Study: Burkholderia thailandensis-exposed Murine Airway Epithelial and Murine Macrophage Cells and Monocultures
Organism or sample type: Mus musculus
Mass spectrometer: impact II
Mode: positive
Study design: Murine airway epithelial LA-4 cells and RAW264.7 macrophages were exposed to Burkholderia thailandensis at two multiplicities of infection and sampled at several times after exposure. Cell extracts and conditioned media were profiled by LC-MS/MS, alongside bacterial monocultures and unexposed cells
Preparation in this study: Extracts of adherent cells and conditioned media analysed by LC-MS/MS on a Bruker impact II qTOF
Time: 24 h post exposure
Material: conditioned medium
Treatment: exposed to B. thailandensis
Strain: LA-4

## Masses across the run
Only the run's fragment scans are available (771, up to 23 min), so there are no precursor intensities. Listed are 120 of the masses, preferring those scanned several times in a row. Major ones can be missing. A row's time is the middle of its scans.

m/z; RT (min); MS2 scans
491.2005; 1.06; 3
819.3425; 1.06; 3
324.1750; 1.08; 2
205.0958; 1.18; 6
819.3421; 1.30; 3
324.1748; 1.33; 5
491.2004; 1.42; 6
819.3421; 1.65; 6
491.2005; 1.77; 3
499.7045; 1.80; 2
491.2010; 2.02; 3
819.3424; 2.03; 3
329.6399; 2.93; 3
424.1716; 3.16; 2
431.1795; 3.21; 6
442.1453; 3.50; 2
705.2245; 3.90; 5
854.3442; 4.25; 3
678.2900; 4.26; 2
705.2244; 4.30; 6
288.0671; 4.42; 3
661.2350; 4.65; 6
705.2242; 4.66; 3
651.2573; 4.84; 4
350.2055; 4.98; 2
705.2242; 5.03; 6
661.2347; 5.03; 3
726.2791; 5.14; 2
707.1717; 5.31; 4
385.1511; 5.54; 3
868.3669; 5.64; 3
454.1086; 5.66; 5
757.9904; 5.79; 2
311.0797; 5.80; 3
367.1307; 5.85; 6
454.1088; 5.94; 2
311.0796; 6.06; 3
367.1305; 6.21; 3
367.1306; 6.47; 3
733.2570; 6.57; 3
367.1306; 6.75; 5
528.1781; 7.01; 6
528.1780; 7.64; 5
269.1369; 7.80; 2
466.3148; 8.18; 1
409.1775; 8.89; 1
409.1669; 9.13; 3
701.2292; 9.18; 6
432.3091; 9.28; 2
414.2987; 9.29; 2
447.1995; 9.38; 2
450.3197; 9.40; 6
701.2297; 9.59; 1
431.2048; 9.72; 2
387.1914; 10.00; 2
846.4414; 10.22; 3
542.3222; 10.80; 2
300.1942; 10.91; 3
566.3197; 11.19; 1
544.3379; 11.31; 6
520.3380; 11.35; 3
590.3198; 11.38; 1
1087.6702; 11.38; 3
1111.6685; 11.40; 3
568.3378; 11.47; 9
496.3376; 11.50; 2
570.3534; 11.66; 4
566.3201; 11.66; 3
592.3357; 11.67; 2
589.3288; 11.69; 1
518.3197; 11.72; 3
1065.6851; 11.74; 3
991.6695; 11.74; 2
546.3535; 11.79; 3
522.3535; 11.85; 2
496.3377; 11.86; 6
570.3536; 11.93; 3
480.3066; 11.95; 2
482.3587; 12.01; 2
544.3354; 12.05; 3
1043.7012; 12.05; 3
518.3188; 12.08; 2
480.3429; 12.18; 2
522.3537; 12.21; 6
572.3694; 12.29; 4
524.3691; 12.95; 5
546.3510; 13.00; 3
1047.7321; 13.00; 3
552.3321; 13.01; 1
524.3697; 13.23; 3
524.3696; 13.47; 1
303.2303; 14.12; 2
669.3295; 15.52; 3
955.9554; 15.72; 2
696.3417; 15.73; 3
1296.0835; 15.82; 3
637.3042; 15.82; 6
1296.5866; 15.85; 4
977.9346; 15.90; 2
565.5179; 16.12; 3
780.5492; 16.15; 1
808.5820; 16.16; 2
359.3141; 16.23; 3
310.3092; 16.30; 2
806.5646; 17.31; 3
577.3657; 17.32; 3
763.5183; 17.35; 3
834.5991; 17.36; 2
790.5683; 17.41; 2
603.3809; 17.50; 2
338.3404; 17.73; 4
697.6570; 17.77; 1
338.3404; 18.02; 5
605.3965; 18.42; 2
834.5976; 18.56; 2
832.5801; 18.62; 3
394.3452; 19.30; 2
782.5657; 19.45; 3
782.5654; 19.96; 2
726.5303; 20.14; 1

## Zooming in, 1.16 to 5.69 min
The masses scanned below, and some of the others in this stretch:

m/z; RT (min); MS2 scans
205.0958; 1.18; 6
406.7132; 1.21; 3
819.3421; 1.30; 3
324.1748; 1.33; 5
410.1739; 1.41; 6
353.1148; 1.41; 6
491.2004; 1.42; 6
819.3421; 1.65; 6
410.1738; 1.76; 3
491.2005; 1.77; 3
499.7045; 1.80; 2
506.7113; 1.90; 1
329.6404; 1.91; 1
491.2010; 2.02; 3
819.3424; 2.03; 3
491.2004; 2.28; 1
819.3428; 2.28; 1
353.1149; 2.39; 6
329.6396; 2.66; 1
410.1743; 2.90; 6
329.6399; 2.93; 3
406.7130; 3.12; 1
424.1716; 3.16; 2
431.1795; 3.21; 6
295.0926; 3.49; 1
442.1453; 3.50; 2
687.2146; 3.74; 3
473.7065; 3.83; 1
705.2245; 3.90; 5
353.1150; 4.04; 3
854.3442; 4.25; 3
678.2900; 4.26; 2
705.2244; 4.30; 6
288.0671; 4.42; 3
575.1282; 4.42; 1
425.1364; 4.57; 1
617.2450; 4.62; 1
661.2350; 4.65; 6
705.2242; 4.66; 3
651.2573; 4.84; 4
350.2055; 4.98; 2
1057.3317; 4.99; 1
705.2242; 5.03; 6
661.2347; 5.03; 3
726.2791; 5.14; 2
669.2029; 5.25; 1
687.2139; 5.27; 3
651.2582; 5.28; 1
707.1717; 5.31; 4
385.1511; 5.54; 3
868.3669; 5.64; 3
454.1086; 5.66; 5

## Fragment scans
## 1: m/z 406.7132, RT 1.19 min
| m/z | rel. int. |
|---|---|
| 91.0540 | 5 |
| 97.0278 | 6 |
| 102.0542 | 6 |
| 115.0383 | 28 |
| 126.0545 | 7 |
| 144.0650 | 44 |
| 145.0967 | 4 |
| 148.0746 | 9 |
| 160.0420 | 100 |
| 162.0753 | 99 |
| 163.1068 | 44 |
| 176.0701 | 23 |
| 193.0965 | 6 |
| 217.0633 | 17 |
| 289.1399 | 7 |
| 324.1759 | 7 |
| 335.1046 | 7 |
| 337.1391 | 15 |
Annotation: Low-mass fragments fit 163.1068 C6H15N2O3+, 162.0753 C6H12NO4+, 144.0650 C6H10NO3+, 126.0545 C6H8NO2+, 115.0383 C5H7O3+.

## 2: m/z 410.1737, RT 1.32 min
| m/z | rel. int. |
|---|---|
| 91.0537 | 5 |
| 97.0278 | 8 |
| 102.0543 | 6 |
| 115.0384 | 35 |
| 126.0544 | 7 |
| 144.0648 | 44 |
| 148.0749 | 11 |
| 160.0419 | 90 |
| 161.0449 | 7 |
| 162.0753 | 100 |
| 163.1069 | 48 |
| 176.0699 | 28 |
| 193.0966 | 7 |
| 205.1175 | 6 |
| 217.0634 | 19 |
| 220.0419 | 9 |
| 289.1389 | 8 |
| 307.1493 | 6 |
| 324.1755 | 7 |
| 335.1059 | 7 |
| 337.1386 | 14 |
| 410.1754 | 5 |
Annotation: Reads as magnesium adduct ion (MgC17H31O8Na+). Estimated probability 0.53.

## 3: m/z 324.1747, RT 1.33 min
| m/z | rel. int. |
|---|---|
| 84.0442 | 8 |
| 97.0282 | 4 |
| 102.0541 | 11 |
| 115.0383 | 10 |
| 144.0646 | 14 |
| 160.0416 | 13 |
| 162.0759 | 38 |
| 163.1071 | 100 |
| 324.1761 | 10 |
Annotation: Assigned ions: 163.1071 C6H15N2O3+, 162.0759 C6H12NO4+, 144.0646 C6H10NO3+, 115.0383 C5H7O3+, 102.0541 C4H8NO2+, 84.0442 C4H6NO+. C12H26N3O7+; most likely C12H25N3O7 as [M+H]+. No structure assigned. Estimated probability 0.97.
Ranked candidates for C12H25N3O7 [M+H]+:
  4-O-(6-Amino-6-deoxy-glucopyranosyl)-2-deoxy-streptamine, NCC1OC(OC2C(N)CC(N)C(O)C2O)C(O)C(O)C1O (0.27)
  Paromamine, NC1CC(N)C(OC2OC(CO)C(O)C(O)C2N)C(O)C1O (0.21)
  Tobramycin, fragment AB or degraded, NC1CC(N)C(OC2OC(CO)C(O)C(N)C2O)C(O)C1O (0.10)
  none of these (0.42)

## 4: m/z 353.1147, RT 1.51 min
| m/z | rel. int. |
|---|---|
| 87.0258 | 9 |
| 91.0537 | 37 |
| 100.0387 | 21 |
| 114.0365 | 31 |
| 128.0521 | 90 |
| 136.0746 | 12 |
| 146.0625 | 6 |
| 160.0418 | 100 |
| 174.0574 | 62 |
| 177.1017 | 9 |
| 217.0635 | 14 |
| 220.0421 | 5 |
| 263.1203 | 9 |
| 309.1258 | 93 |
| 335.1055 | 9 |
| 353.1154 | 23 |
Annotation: Mass differences fit CO2 to 309.1258. Assigned ions: 309.1258 C15H21N2O3S+, 174.0574 C7H12NO2S+, 160.0418 C6H10NO2S+, 128.0521 C6H10NS+. [M+H]+ of C16H20N2O5S, probably Benzylpenicilloic acid, CC1(C)SC(C(NC(=O)Cc2ccccc2)C(=O)O)NC1C(=O)O. Estimated probability 0.70.
Ranked candidates for C16H20N2O5S [M+H]+:
  Benzylpenicilloic acid, CC1(C)SC(C(NC(=O)Cc2ccccc2)C(=O)O)NC1C(=O)O (0.70)
  CC1(C)C(C(=O)O)N2C(=O)C(NC(=O)Cc3ccccc3)C2[SH]1O (0.07)
  none of these (0.23)

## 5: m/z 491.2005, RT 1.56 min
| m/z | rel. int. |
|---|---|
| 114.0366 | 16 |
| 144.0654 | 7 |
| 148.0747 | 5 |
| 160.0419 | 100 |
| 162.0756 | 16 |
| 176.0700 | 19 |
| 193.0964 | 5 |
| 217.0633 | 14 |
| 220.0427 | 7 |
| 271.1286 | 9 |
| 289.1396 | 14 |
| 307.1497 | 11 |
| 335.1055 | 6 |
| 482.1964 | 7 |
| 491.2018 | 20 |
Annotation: Low-mass fragments fit 144.0654 C6H10NO3+. Formula candidates: C25H35N2O4S2+, score 0.12.

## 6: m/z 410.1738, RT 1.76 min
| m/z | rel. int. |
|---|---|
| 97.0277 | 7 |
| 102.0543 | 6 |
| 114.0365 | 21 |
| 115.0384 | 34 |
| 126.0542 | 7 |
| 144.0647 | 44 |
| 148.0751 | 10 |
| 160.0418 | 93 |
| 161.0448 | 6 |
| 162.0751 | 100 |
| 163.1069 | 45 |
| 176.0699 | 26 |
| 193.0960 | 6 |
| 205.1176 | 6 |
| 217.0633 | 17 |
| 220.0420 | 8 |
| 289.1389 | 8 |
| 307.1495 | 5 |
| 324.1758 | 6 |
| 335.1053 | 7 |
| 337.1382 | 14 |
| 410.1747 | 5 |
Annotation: Reads as magnesium adduct ion (MgC17H31O8Na+). Estimated probability 0.53.

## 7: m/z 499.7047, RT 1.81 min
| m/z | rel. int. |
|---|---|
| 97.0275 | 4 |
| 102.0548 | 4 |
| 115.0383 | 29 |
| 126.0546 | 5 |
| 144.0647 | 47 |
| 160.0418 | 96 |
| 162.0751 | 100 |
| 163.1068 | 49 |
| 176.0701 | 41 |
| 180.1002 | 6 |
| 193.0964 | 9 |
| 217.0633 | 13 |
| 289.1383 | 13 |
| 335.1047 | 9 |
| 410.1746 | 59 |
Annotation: Low-mass fragments fit 163.1068 C6H15N2O3+, 144.0647 C6H10NO3+, 126.0546 C6H8NO2+, 115.0383 C5H7O3+.

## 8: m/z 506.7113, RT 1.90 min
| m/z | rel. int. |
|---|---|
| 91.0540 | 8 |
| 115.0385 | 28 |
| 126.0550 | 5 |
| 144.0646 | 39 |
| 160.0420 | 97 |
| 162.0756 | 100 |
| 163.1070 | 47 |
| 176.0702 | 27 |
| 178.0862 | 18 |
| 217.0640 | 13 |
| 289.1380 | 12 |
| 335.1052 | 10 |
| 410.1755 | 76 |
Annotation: Low-mass fragments fit 163.1070 C6H15N2O3+, 144.0646 C6H10NO3+, 115.0385 C5H7O3+, 91.0540 C7H7+.

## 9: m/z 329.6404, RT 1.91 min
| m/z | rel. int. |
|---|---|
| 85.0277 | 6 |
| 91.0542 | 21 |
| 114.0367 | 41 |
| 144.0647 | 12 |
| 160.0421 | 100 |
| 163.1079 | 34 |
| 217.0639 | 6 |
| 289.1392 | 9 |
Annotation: Low-mass fragments fit 91.0542 C7H7+, 85.0277 C4H5O2+. Often a marker: 91.0542 (benzyl or tropylium); isomers are possible.

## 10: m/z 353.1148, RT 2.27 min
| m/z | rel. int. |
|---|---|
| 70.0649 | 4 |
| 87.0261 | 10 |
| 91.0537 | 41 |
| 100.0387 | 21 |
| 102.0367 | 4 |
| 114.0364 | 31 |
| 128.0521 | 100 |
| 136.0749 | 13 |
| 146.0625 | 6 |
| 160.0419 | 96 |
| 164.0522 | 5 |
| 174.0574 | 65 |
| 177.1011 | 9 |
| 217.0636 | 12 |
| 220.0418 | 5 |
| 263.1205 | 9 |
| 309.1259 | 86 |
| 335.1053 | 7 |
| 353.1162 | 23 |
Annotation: Mass differences fit CO2 to 309.1259. Assigned product ions: 309.1259 C15H21N2O3S+, 174.0574 C7H12NO2S+, 160.0419 C6H10NO2S+, 128.0521 C6H10NS+. [M+H]+ of C16H20N2O5S, probably Benzylpenicilloic acid, CC1(C)SC(C(NC(=O)Cc2ccccc2)C(=O)O)NC1C(=O)O. Estimated probability 0.70.
Ranked candidates for C16H20N2O5S [M+H]+:
  Benzylpenicilloic acid, CC1(C)SC(C(NC(=O)Cc2ccccc2)C(=O)O)NC1C(=O)O (0.70)
  CC1(C)C(C(=O)O)N2C(=O)C(NC(=O)Cc3ccccc3)C2[SH]1O (0.07)
  none of these (0.23)

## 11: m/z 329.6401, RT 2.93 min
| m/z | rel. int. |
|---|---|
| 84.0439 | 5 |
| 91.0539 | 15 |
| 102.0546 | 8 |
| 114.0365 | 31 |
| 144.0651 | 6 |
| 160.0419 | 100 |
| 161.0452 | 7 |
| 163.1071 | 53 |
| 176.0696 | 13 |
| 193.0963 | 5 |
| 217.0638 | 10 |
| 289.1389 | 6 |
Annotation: Low-mass fragments fit 102.0546 C4H8NO2+, 91.0539 C7H7+, 84.0439 C4H6NO+. Often a marker: 91.0539 (benzyl or tropylium); isomers are possible.

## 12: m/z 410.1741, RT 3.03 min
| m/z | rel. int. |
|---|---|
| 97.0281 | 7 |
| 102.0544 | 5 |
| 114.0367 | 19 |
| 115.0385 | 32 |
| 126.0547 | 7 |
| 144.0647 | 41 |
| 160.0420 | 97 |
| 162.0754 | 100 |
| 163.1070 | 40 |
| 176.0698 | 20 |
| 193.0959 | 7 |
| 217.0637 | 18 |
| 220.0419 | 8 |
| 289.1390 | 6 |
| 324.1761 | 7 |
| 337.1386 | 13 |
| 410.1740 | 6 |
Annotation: Reads as magnesium adduct ion (MgC17H31O8Na+). Estimated probability 0.53.

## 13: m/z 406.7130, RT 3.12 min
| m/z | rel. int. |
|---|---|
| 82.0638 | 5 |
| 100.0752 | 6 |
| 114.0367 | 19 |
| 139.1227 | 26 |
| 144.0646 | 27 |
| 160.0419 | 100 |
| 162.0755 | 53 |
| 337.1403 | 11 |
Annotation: Low-mass fragments fit 162.0755 C6H12NO4+, 144.0646 C6H10NO3+, 139.1227 C8H15N2+, 100.0752 C5H10NO+.

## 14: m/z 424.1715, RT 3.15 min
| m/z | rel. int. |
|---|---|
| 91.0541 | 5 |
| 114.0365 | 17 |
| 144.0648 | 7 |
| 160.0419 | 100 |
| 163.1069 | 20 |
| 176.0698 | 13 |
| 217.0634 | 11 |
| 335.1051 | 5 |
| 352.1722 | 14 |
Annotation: Low-mass fragments fit 163.1069 C6H15N2O3+, 144.0648 C6H10NO3+.

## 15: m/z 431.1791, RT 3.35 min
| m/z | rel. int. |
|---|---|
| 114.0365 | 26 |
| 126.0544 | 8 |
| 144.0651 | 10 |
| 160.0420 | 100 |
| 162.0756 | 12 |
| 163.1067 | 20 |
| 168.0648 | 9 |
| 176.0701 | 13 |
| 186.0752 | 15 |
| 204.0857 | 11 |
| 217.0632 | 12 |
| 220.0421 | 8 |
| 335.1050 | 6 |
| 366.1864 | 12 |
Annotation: Low-mass fragments fit 168.0648 C8H10NO3+, 163.1067 C6H15N2O3+, 144.0651 C6H10NO3+, 126.0544 C6H8NO2+.

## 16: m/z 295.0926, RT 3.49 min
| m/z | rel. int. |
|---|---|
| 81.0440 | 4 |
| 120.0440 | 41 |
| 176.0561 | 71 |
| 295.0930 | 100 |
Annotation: Composition C14H11N6O2+; not identified further. Estimated probability 0.97. Class: Pteridines and derivatives.

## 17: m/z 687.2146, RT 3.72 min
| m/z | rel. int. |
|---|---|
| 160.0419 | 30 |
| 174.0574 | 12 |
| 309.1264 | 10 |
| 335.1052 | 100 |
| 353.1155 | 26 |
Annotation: Ion formula probably C32H39N4O9S2+. Another ion of the same compound would help confirm this. Estimated probability 0.65.

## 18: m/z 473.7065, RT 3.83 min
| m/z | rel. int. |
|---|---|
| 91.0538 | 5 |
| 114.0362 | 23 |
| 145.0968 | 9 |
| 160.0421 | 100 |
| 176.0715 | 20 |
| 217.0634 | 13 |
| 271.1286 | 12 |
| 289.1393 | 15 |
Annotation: Low-mass fragments fit 145.0968 C6H13N2O2+, 91.0538 C7H7+.

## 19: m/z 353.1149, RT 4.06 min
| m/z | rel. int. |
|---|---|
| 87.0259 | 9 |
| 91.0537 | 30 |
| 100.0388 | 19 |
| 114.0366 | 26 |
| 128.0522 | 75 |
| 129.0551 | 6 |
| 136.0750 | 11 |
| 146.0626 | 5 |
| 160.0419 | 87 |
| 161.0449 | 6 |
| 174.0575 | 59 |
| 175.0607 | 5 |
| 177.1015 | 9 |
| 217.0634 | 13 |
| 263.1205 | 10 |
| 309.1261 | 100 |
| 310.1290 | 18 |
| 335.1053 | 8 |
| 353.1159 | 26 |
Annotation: Mass differences fit CO2 to 309.1261. Assigned product ions: 309.1261 C15H21N2O3S+, 160.0419 C6H10NO2S+, 128.0522 C6H10NS+. [M+H]+ of C16H20N2O5S, probably Benzylpenicilloic acid, CC1(C)SC(C(NC(=O)Cc2ccccc2)C(=O)O)NC1C(=O)O. Estimated probability 0.70.
Ranked candidates for C16H20N2O5S [M+H]+:
  Benzylpenicilloic acid, CC1(C)SC(C(NC(=O)Cc2ccccc2)C(=O)O)NC1C(=O)O (0.70)
  CC1(C)C(C(=O)O)N2C(=O)C(NC(=O)Cc3ccccc3)C2[SH]1O (0.07)
  none of these (0.23)

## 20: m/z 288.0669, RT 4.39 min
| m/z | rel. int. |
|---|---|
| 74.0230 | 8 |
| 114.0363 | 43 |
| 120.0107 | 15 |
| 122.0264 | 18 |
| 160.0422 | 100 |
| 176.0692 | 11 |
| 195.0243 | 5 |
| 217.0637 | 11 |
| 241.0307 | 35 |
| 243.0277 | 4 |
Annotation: Low-mass fragments fit 74.0230 C2H4NO2+. Formula candidates: C15H14NO3S+, score 0.48.

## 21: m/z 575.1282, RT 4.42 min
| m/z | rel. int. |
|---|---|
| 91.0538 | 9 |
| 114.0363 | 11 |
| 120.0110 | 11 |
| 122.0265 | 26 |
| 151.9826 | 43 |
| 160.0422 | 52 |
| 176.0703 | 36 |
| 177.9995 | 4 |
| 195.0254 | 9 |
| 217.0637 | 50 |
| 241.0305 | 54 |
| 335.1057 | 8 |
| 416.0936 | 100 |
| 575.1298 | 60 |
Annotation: Fragments: 176.0703 C10H10NO2+, 160.0422 C6H10NO2S+. Likely CC1(C)SC(C(NC(=O)Cc2ccccc2)C(=O)NC(CSSCC(N)C(=O)O)C(=O)O)NC1C(=O)O or a close isomer (C22H30N4O8S3, [M+H]+). Estimated probability 0.78.

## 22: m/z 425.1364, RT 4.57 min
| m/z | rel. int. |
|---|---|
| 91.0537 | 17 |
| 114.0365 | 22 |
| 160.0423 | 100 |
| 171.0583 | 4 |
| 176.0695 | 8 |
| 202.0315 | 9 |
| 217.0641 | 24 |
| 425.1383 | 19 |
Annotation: Tentatively Furbucillin, CC(C)CC(OC(=O)c1ccco1)C(=O)NC1C(=O)N2C1SC(C)(C)C2C(=O)O or a related isomer (C19H24N2O7S, [M+H]+). A better scan would help confirm this. Estimated probability 0.64.

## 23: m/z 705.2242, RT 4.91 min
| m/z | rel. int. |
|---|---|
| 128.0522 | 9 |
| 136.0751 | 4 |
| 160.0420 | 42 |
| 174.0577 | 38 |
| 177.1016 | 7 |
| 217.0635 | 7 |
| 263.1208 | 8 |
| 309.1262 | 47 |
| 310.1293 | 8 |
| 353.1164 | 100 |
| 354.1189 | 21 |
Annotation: Assigned product ions: 174.0577 C7H12NO2S+, 160.0420 C6H10NO2S+. Ion formula probably C32H41N4O10S2+. Estimated probability 0.81.

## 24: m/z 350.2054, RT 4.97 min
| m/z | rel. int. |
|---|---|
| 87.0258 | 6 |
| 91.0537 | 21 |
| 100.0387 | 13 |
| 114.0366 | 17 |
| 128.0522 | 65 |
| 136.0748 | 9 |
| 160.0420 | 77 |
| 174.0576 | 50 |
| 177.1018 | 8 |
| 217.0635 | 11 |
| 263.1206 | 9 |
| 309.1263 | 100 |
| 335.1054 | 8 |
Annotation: Low-mass fragments fit 136.0748 C8H10NO+, 100.0387 C4H6NO2+, 91.0537 C7H7+. Often a marker: 91.0537 (benzyl or tropylium); isomers are possible.

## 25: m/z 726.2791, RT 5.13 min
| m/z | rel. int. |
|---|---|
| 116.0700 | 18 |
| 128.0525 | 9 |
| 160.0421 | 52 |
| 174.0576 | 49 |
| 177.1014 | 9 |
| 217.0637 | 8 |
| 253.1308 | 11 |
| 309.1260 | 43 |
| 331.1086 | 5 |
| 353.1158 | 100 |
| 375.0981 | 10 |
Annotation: Low-mass fragments fit 116.0700 C5H10NO2+. Formula candidates: C38H45N3NaO8S+, score 0.19.

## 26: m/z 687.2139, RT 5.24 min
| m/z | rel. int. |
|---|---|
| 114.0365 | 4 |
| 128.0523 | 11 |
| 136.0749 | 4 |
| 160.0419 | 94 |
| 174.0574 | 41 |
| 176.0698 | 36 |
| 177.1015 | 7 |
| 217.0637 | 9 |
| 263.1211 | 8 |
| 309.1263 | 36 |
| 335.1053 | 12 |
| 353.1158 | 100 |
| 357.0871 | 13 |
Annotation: Fragments: 176.0698 C10H10NO2+, 174.0574 C7H12NO2S+, 160.0419 C6H10NO2S+. Tentatively CC1(C)SC(C(NC(=O)Cc2ccccc2)C(=O)N2C(C(NC(=O)Cc3ccccc3)C(=O)O)SC(C)(C)C2C(=O)O)NC1C(=O)O or a related isomer (C32H38N4O9S2, [M+H]+). Estimated probability 0.51.
Ranked candidates for C32H38N4O9S2 [M+H]+:
  CC1(C)SC(C(NC(=O)Cc2ccccc2)C(=O)N2C(C(NC(=O)Cc3ccccc3)C(=O)O)SC(C)(C)C2C(=O)O)NC1C(=O)O (0.41)
  none of these (0.59)

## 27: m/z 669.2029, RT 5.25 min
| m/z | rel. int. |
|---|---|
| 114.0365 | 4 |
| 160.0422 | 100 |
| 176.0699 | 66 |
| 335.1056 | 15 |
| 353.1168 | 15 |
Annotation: Fragments: 176.0699 C10H10NO2+, 160.0422 C6H10NO2S+, 114.0365 C5H8NS+. Ion formula probably C32H37N4O8S2+. Estimated probability 0.81.

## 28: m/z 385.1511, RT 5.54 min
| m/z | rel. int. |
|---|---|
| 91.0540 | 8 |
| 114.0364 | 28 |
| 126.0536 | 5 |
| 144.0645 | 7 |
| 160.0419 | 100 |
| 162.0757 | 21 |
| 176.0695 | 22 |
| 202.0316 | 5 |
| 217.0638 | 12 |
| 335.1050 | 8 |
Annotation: Low-mass fragments fit 144.0645 C6H10NO3+, 91.0540 C7H7+.

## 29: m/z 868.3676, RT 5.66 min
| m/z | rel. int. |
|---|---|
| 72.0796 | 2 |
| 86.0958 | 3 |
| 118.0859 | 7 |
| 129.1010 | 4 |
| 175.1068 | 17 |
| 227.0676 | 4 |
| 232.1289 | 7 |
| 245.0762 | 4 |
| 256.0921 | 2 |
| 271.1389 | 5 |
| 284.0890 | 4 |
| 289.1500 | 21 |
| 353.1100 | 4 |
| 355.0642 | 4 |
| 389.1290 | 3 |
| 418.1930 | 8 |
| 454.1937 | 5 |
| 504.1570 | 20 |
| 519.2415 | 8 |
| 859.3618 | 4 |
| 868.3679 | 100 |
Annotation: Low-mass fragments fit 118.0859 C5H12NO2+, 86.0958 C5H12N+. Often a marker: 86.0958 (leucine or isoleucine immonium); isomers are possible.

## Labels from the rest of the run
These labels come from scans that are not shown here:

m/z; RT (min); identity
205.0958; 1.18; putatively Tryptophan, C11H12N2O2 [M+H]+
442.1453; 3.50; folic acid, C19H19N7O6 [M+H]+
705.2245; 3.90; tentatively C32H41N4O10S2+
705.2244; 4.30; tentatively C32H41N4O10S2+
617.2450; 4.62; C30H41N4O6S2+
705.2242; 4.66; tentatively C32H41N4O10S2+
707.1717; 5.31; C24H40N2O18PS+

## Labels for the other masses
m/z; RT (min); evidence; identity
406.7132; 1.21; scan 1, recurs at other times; unlabelled (perhaps background, or a peak's tail)
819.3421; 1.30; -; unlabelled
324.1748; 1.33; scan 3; probably C12H25N3O7 [M+H]+
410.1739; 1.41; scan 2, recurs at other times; probably a magnesium adduct ion (perhaps background, or a peak's tail)
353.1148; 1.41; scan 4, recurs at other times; likely Benzylpenicilloic acid, C16H20N2O5S [M+H]+ (perhaps background, or a peak's tail)
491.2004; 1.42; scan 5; unlabelled
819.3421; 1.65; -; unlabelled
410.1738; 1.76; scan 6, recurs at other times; probably a magnesium adduct ion (perhaps background, or a peak's tail)
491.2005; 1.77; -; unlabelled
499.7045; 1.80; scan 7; unlabelled
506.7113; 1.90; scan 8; unlabelled
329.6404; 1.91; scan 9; unlabelled
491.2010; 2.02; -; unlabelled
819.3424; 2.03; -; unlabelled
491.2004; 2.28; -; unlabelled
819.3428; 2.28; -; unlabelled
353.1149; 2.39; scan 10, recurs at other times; likely Benzylpenicilloic acid, C16H20N2O5S [M+H]+ (perhaps background, or a peak's tail)
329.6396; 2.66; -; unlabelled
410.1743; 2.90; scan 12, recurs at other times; probably a magnesium adduct ion (perhaps background, or a peak's tail)
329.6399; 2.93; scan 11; unlabelled
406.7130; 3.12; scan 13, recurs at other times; unlabelled (perhaps background, or a peak's tail)
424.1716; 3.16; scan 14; unlabelled
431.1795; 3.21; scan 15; unlabelled
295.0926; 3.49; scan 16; C14H11N6O2+
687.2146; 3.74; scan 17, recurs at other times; tentatively C32H39N4O9S2+ (perhaps background, or a peak's tail)
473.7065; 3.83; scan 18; unlabelled
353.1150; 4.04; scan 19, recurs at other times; likely Benzylpenicilloic acid, C16H20N2O5S [M+H]+ (perhaps background, or a peak's tail)
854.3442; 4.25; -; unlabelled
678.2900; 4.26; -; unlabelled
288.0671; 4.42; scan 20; unlabelled
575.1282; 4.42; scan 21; likely CC1(C)SC(C(NC(=O)Cc2ccccc2)C(=O)NC(CSSCC(N)C(=O)O)C(=O)O)NC1C(=O)O or an isomer, C22H30N4O8S3 [M+H]+
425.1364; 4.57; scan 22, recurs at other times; tentatively Furbucillin or an isomer, C19H24N2O7S [M+H]+ (perhaps background, or a peak's tail)
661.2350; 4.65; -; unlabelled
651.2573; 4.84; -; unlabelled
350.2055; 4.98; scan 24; unlabelled
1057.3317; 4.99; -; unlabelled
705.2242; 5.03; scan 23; tentatively C32H41N4O10S2+
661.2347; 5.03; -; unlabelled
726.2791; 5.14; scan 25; unlabelled
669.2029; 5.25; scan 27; tentatively C32H37N4O8S2+
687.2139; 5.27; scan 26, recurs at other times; tentatively CC1(C)SC(C(NC(=O)Cc2ccccc2)C(=O)N2C(C(NC(=O)Cc3ccccc3)C(=O)O)SC(C)(C)C2C(=O)O)NC1C(=O)O or an isomer, C32H38N4O9S2 [M+H]+ (perhaps background, or a peak's tail)
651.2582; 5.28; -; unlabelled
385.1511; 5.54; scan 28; unlabelled
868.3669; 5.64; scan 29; unlabelled
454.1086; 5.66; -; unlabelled